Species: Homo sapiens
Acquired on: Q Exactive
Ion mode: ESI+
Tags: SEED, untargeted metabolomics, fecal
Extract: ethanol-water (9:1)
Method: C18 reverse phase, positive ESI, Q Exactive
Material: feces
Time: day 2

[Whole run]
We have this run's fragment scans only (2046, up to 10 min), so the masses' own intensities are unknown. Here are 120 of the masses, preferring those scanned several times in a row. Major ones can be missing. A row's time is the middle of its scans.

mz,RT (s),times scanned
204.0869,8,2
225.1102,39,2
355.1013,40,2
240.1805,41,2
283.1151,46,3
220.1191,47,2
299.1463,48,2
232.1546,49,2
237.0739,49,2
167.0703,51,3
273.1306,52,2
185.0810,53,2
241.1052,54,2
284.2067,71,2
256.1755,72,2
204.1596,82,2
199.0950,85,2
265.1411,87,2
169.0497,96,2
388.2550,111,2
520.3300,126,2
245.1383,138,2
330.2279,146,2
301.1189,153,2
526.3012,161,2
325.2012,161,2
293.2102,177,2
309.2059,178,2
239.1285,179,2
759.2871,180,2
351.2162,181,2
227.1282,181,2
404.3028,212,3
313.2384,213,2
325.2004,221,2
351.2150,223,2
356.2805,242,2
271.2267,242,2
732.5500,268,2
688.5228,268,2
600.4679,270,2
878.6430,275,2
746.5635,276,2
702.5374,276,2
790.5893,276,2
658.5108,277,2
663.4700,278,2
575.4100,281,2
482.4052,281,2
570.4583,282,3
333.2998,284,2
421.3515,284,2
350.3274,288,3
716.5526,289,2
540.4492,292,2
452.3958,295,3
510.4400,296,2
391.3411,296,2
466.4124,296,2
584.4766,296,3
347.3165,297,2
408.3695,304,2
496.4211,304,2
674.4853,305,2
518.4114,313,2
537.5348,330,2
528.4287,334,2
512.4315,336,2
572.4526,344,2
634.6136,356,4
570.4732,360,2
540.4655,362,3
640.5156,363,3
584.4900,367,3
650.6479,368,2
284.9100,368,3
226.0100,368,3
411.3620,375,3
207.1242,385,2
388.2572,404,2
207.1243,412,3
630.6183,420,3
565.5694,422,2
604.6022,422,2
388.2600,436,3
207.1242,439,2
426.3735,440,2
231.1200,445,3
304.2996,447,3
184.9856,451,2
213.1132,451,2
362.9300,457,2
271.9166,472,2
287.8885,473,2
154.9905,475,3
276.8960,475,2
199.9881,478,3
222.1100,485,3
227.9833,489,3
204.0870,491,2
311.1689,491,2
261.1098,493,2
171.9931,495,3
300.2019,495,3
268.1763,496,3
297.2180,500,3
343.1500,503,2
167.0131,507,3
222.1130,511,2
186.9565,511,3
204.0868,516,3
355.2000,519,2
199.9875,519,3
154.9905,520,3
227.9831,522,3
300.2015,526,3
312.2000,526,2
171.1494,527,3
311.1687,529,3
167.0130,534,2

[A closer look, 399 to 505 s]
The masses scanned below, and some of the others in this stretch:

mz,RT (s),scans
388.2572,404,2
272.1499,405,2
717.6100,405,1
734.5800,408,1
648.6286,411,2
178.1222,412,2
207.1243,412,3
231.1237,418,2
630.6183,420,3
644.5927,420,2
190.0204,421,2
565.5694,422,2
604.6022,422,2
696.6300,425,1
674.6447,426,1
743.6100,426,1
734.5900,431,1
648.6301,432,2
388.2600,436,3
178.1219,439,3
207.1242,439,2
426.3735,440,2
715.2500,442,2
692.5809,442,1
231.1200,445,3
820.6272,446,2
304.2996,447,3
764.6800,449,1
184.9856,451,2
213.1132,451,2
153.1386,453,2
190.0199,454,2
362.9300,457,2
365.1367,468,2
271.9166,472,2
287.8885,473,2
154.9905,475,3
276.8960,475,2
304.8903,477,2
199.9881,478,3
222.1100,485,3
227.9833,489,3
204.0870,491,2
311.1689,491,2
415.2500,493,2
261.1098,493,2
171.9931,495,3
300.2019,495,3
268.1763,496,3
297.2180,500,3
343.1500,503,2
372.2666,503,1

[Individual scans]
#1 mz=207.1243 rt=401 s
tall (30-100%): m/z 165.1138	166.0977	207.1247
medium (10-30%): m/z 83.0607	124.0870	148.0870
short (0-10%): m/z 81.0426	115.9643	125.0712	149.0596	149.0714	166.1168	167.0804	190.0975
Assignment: Ion formula C10H15N4O+; adduct and structure open. (p = 1.00).
Annotated peaks:
83.0607 C4H7N2+ (C6H8N2O lost)
124.0870 C6H10N3+ (C4H5NO lost)
148.0870 C8H10N3+ (C2H5NO lost)
149.0714 C8H9N2O+ (C2H6N2 lost)
165.1138 C8H13N4+ (C2H2O lost)
166.0977 C8H12N3O+ (C2H3N lost)
190.0975 C10H12N3O+ (NH3 lost)
207.1247 C10H15N4O+ precursor

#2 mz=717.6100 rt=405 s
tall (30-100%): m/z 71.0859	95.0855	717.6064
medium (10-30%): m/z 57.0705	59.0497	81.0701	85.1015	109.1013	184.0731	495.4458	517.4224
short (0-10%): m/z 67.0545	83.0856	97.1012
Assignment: By mass alone: 109.1013 C8H13+, 97.1012 C7H13+, 95.0855 C7H11+, 85.1015 C6H13+, 83.0856 C6H11+, 81.0701 C6H9+, 71.0859 C5H11+, 67.0545 C5H7+, 59.0497 C3H7O+, 57.0705 C4H9+.

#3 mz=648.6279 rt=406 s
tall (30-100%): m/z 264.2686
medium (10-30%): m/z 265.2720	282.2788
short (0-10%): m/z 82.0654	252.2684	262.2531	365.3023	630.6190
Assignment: The fragments point to ceramide: Cer 18:1;O2/24:1, C42H81NO3, [M+H]+.
Annotated peaks:
252.2684 C17H34N+
264.2686 C18H34N+
282.2788 C18H36NO+

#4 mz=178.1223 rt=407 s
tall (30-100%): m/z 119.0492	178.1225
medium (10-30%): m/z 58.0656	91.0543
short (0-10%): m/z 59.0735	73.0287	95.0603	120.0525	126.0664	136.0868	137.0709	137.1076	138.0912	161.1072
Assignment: Ion formula C11H16NO+; adduct and structure open. (p = 1.00).
Structure candidates for C11H16NO [M]+, most likely first:
8% (2-formylphenyl)methyl-trimethylazanium, C[N+](C)(C)Cc1ccccc1C=O
5% (3-formylphenyl)methyl-trimethylazanium, C[N+](C)(C)Cc1cccc(C=O)c1
87% not listed
Annotated peaks:
58.0656 C3H8N+ (C8H8O lost)
91.0543 C7H7+ (C4H9NO lost)
119.0492 C8H7O+ (C3H9N lost)
178.1225 C11H16NO+ precursor

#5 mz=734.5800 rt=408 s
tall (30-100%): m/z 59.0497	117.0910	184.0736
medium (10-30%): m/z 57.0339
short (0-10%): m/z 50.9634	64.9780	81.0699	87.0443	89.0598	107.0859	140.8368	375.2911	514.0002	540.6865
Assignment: By mass alone: 107.0859 C8H11+, 89.0598 C4H9O2+, 87.0443 C4H7O2+, 81.0699 C6H9+, 59.0497 C3H7O+, 57.0339 C3H5O+. Candidate ion formulas, none certain: C39H81N3O7P+ 0.14.

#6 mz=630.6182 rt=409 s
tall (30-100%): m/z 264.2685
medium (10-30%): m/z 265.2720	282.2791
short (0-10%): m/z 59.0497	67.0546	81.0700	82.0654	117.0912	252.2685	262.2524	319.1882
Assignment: ceramide; Cer 18:1;O2/24:1; C42H81NO3; [M+H-H2O]+. Double-bond positions are not determined.
Annotated peaks:
59.0497 C3H7O+
252.2685 C17H34N+
264.2685 C18H34N+
282.2791 C18H36NO+

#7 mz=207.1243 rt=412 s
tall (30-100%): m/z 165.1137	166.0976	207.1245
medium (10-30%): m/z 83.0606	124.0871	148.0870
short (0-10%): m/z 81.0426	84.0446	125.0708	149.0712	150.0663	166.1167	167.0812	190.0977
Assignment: Ion formula C10H15N4O+; adduct and structure open. (p = 1.00).
Annotated peaks:
83.0606 C4H7N2+ (C6H8N2O lost)
124.0871 C6H10N3+ (C4H5NO lost)
148.0870 C8H10N3+ (C2H5NO lost)
149.0712 C8H9N2O+ (C2H6N2 lost)
165.1137 C8H13N4+ (C2H2O lost)
166.0976 C8H12N3O+ (C2H3N lost)
190.0977 C10H12N3O+ (NH3 lost)
207.1245 C10H15N4O+ precursor

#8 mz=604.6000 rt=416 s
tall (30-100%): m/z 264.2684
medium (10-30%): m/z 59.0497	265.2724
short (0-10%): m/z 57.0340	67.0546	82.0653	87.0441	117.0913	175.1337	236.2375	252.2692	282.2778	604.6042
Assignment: [M+H-H2O]+ of Cer 18:1;O2/22:0, C40H79NO3 (rule-based lipid annotation).
Annotated peaks:
59.0497 C3H7O+
87.0441 C4H7O2+
236.2375 C16H30N+
252.2692 C17H34N+
264.2684 C18H34N+
282.2778 C18H36NO+
604.6042 C40H78NO2+ precursor

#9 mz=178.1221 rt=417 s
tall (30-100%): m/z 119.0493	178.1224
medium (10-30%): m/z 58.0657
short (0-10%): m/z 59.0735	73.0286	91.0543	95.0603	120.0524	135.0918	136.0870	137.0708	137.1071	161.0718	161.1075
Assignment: Ion formula C11H16NO+; adduct and structure open. (p = 1.00).
Structure candidates for C11H16NO [M]+, most likely first:
8% (2-formylphenyl)methyl-trimethylazanium, C[N+](C)(C)Cc1ccccc1C=O
5% (3-formylphenyl)methyl-trimethylazanium, C[N+](C)(C)Cc1cccc(C=O)c1
87% not listed
Annotated peaks:
58.0657 C3H8N+ (C8H8O lost)
91.0543 C7H7+ (C4H9NO lost)
119.0493 C8H7O+ (C3H9N lost)
178.1224 C11H16NO+ precursor

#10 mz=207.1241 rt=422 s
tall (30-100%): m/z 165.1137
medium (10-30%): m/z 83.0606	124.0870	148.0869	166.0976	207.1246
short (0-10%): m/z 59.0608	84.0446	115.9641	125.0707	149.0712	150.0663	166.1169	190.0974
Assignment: Ion C10H15N4O+, likely [M+H]+ of C10H14N4O; structure open. (p = 0.79).
Annotated peaks:
83.0606 C4H7N2+ (C6H8N2O lost)
124.0870 C6H10N3+ (C4H5NO lost)
148.0869 C8H10N3+ (C2H5NO lost)
149.0712 C8H9N2O+ (C2H6N2 lost)
165.1137 C8H13N4+ (C2H2O lost)
166.0976 C8H12N3O+ (C2H3N lost)
190.0974 C10H12N3O+ (NH3 lost)
207.1246 C10H15N4O+ precursor

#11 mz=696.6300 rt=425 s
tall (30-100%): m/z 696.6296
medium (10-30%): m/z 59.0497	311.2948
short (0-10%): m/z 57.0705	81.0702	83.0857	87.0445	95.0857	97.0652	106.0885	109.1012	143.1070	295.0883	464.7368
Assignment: A weak lead: Cer 44:3;O2, C44H83NO3, [M+Na]+. This ion alone may not settle the call. (p = 0.57).
Annotated peaks:
57.0705 C4H9+
59.0497 C3H7O+
81.0702 C6H9+
83.0857 C6H11+
87.0445 C4H7O2+
95.0857 C7H11+
97.0652 C6H9O+
109.1012 C8H13+
143.1070 C8H15O2+
311.2948 C20H39O2+
696.6296 C44H83NNaO3+ precursor

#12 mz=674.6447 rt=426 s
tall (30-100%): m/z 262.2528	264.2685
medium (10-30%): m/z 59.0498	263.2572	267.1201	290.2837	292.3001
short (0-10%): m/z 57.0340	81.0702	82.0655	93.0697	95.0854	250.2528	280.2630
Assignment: Elutes with scan 11, and together they fit one molecule, C44H83NO3, as [M+Na]+ there and [M+H]+ here. ceramide; Cer 44:3;O2; C44H83NO3; [M+H]+. Only the total of carbons and double bonds is known.
Annotated peaks:
57.0340 C3H5O+
59.0498 C3H7O+
81.0702 C6H9+
82.0655 C5H8N+
93.0697 C7H9+
95.0854 C7H11+
250.2528 C17H32N+
262.2528 C18H32N+
264.2685 C18H34N+
280.2630 C18H34NO+
290.2837 C20H36N+
292.3001 C20H38N+

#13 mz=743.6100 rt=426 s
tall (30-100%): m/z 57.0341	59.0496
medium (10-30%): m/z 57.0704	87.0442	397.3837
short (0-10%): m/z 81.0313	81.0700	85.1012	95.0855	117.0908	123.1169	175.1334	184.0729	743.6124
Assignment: By mass alone: 123.1169 C9H15+, 95.0855 C7H11+, 87.0442 C4H7O2+, 85.1012 C6H13+, 81.0700 C6H9+, 59.0496 C3H7O+, 57.0704 C4H9+, 57.0341 C3H5O+.

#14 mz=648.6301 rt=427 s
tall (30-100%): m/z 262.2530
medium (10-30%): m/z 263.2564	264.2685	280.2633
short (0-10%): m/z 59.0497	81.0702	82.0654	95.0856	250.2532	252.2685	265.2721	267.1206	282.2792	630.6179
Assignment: Ion C42H82NO3+, likely [M+H]+ of C42H81NO3; structure open. (p = 0.96).
Annotated peaks:
82.0654 C5H8N+
250.2532 C17H32N+
262.2530 C18H32N+
264.2685 C18H34N+
280.2633 C18H34NO+

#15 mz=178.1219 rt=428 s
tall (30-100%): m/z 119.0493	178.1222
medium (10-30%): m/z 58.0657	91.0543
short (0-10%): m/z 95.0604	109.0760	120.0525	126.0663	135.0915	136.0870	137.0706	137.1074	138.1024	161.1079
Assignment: Ion formula C11H16NO+; adduct and structure open. (p = 1.00).
Structure candidates for C11H16NO [M]+, most likely first:
8% (2-formylphenyl)methyl-trimethylazanium, C[N+](C)(C)Cc1ccccc1C=O
5% (3-formylphenyl)methyl-trimethylazanium, C[N+](C)(C)Cc1cccc(C=O)c1
87% not listed
Annotated peaks:
58.0657 C3H8N+ (C8H8O lost)
91.0543 C7H7+ (C4H9NO lost)
119.0493 C8H7O+ (C3H9N lost)
178.1222 C11H16NO+ precursor

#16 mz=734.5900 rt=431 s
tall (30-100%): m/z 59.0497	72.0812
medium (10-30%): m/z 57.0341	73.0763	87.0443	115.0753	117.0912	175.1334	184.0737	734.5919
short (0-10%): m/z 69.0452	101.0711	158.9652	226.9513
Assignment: By mass alone: 101.0711 C4H9N2O+, 87.0443 C4H7O2+, 73.0763 C3H9N2+, 72.0812 C4H10N+, 59.0497 C3H7O+, 57.0341 C3H5O+.

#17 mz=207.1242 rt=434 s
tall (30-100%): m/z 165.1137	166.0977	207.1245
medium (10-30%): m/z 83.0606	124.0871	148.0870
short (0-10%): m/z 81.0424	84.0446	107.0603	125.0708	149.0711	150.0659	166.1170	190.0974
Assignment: Ion formula C10H15N4O+; adduct and structure open. (p = 1.00).
Annotated peaks:
83.0606 C4H7N2+ (C6H8N2O lost)
124.0871 C6H10N3+ (C4H5NO lost)
125.0708 C6H9N2O+ (C4H6N2 lost)
148.0870 C8H10N3+ (C2H5NO lost)
149.0711 C8H9N2O+ (C2H6N2 lost)
165.1137 C8H13N4+ (C2H2O lost)
166.0977 C8H12N3O+ (C2H3N lost)
190.0974 C10H12N3O+ (NH3 lost)
207.1245 C10H15N4O+ precursor

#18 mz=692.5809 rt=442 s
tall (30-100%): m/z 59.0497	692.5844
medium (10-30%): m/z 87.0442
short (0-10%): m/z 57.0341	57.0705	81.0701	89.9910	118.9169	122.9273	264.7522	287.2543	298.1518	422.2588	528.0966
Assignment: By mass alone: 87.0442 C4H7O2+, 81.0701 C6H9+, 59.0497 C3H7O+, 57.0705 C4H9+, 57.0341 C3H5O+.

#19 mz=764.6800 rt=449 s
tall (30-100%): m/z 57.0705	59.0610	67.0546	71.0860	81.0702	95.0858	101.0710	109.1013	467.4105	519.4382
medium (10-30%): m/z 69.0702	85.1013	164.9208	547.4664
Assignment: By mass alone: 109.1013 C8H13+, 101.0710 C4H9N2O+, 95.0858 C7H11+, 85.1013 C6H13+, 81.0702 C6H9+, 71.0860 C5H11+, 69.0702 C5H9+, 67.0546 C5H7+, 59.0610 C2H7N2+, 57.0705 C4H9+.

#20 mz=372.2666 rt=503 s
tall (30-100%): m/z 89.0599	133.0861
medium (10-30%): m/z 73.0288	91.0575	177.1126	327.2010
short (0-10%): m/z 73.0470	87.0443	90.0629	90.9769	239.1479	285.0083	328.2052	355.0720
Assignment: By mass alone: 89.0599 C4H9O2+, 73.0288 C3H5O2+.

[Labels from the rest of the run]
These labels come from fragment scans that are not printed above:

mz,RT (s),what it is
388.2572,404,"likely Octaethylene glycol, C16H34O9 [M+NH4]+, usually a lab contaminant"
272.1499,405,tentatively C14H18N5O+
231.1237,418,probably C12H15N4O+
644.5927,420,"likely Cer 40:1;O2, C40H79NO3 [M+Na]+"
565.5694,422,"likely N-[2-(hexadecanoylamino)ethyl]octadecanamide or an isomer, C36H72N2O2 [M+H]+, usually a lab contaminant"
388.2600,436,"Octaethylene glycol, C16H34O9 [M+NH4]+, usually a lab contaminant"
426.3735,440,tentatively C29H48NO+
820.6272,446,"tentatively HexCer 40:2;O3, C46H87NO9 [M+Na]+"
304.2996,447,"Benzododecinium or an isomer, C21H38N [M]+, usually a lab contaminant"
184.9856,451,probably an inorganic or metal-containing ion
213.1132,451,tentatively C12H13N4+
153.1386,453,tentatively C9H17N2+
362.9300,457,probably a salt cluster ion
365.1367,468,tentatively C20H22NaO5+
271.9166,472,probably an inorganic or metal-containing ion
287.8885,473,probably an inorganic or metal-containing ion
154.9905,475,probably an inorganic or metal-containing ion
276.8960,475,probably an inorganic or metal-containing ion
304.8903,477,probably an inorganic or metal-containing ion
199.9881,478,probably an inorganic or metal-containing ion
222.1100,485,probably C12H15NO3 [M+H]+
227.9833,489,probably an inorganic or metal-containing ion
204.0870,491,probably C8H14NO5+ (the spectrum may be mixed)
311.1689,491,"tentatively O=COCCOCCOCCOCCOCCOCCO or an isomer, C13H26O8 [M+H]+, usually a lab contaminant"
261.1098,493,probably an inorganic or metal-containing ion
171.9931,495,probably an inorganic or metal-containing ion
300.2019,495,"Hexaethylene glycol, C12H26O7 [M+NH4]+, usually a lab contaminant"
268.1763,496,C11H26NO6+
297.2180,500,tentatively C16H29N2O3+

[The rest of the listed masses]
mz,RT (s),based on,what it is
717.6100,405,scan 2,unlabelled
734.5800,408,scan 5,unlabelled
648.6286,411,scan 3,"Cer 18:1;O2/24:1, C42H81NO3 [M+H]+"
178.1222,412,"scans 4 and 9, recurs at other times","C11H16NO+ (perhaps background, or a peak's tail)"
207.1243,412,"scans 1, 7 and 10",probably C10H14N4O [M+H]+
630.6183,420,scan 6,"Cer 18:1;O2/24:1, C42H81NO3 [M+H-H2O]+"
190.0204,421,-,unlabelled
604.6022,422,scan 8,"Cer 18:1;O2/22:0, C40H79NO3 [M+H-H2O]+"
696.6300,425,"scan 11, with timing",probably [M+Na]+ of the molecule that gives 674.6447 (Cer 44:3;O2)
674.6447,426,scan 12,"Cer 44:3;O2, C44H83NO3 [M+H]+"
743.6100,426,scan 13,unlabelled
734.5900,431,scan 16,unlabelled
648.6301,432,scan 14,probably C42H81NO3 [M+H]+
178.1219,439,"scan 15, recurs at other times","C11H16NO+ (perhaps background, or a peak's tail)"
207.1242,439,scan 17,C10H15N4O+
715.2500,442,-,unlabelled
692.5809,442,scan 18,unlabelled
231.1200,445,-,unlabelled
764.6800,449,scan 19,unlabelled
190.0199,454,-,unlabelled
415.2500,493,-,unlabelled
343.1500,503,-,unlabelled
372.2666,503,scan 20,unlabelled

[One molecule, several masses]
- At 426 s, 2 masses probably come from one molecule, Cer 44:3;O2 (C44H83NO3): 674.6447 [M+H]+ and 696.6300 [M+Na]+.